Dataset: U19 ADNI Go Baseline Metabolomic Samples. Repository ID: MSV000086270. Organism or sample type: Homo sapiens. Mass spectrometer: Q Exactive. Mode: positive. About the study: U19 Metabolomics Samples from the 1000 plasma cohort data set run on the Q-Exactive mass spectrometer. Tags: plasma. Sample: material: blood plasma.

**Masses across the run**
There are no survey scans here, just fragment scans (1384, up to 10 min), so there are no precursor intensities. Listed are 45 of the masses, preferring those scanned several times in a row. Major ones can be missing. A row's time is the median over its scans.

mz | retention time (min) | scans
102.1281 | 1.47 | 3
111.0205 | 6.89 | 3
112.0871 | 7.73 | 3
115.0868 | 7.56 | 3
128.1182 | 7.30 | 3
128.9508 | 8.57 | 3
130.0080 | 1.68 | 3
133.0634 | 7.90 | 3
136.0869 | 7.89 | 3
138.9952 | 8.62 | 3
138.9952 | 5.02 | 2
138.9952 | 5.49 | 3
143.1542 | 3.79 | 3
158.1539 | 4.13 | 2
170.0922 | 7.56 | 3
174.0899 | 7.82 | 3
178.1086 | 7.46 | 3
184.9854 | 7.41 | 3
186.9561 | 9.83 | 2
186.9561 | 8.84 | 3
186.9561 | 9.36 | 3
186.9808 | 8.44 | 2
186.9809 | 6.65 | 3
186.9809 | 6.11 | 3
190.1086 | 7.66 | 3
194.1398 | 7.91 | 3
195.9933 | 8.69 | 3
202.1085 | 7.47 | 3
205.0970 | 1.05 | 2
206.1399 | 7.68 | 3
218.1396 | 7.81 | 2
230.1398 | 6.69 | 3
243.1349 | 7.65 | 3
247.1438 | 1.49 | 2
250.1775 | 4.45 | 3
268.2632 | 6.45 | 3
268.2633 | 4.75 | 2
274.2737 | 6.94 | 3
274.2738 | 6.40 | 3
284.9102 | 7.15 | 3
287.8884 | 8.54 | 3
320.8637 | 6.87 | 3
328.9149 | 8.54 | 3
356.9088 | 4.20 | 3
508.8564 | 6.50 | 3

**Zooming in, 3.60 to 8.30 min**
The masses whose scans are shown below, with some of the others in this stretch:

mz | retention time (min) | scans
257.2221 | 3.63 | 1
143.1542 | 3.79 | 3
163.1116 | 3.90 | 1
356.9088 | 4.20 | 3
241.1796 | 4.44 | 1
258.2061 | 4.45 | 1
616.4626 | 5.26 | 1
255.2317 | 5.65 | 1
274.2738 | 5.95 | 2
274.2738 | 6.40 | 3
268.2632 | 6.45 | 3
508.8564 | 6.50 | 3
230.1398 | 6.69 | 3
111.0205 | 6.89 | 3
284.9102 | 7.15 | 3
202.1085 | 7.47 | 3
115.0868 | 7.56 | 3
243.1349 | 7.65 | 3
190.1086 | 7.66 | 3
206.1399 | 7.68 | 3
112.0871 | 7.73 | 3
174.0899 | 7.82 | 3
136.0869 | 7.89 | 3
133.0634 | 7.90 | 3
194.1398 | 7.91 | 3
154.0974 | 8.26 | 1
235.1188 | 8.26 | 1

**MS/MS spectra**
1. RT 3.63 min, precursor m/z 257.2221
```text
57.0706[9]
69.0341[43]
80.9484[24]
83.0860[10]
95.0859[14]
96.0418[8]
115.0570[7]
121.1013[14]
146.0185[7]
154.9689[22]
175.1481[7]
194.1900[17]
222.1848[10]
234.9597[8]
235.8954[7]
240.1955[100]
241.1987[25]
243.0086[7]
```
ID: The ion is C14H29N2O2+. (p = 0.95)

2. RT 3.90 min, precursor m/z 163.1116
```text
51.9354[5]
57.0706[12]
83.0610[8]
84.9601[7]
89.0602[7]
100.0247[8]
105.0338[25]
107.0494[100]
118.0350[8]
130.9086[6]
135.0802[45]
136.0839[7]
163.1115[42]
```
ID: The ion is C11H15O+. (p = 1.00).
Structure candidates for C11H16O2 [M+H-H2O]+, most likely first: 1-(4-ethoxyphenyl)propan-1-ol, CCOc1ccc(C(O)CC)cc1, p=0.18; none of these, p=0.82

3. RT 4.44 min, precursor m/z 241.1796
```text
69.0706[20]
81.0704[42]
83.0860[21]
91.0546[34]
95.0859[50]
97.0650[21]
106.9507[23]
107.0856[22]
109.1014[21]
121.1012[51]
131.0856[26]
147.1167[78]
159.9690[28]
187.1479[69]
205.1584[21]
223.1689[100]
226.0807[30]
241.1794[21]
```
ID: The ion is C14H25O3+. (p = 0.99)

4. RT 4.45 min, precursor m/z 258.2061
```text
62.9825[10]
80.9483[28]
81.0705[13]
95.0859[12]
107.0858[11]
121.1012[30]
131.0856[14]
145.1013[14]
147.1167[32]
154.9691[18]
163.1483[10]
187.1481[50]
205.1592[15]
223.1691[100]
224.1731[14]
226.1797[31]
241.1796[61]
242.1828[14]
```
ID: The ion is C14H28NO3+. (p = 1.00)

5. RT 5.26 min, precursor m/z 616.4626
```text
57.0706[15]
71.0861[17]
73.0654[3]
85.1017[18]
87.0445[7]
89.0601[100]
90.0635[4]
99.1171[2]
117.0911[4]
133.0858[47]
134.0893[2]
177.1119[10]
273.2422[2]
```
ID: Ion C30H66NO11+, likely [M+NH4]+ of C30H62O11; structure open. (p = 0.99). Class: Organooxygen compounds.
Structure candidates for C30H62O11 [M+NH4]+, most likely first: CCCCCCCCCCOCCOCCOCCOCCOCCOCCOCCOCCOCCOCCO, p=0.46; none of these, p=0.54

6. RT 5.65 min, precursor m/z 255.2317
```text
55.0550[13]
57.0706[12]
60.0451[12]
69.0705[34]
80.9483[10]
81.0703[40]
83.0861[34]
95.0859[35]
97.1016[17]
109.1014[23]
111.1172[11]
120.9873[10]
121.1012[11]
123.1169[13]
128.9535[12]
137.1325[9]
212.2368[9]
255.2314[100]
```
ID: The ion is C16H31O2+. (p = 1.00)

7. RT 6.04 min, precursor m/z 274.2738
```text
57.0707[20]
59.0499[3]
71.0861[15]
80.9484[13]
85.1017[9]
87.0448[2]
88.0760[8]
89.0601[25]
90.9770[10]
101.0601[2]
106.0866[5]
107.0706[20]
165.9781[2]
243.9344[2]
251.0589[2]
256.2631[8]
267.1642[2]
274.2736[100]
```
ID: The ion is C16H36NO2+. (p = 0.99) Class: Fatty Acyls.

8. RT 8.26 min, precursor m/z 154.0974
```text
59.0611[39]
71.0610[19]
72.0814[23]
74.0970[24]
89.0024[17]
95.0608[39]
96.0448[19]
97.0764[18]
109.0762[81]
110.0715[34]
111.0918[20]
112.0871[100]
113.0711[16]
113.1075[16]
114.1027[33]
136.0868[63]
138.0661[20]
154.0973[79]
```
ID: Ion C7H12N3O+, likely [M+H]+ of C7H11N3O; structure open. (p = 0.75).
Structure candidates for C7H11N3O [M+H]+, most likely first: N-Acetylhistamine, CC(=O)NCCc1c[nH]cn1, p=0.21; none of these, p=0.79

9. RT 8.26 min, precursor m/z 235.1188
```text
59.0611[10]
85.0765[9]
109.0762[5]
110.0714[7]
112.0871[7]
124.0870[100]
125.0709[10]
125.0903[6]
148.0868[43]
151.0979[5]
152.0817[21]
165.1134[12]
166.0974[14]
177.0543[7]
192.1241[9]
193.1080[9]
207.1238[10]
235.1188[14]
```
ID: Ion formula probably C11H15N4O2+. (p = 0.81)

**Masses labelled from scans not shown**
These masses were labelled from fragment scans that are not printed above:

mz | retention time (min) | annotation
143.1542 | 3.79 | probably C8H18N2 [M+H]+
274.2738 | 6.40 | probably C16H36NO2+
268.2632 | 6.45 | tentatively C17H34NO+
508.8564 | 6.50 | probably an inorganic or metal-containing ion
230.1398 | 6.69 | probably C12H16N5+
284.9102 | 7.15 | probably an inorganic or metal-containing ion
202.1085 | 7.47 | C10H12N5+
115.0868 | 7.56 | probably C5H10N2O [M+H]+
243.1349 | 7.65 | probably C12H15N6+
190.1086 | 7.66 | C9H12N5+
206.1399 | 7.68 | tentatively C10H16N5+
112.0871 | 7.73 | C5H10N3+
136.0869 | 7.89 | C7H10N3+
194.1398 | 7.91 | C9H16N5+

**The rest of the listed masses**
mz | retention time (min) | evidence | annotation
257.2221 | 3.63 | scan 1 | C14H29N2O2+
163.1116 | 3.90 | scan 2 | C11H15O+
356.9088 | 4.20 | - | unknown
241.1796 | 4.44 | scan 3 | C14H25O3+
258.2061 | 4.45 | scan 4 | C14H28NO3+
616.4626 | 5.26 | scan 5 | probably C30H62O11 [M+NH4]+
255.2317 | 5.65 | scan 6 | C16H31O2+
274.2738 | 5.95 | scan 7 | C16H36NO2+
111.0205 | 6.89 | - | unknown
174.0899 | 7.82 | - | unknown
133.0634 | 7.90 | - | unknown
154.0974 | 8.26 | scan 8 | probably C7H11N3O [M+H]+
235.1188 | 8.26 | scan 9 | tentatively C11H15N4O2+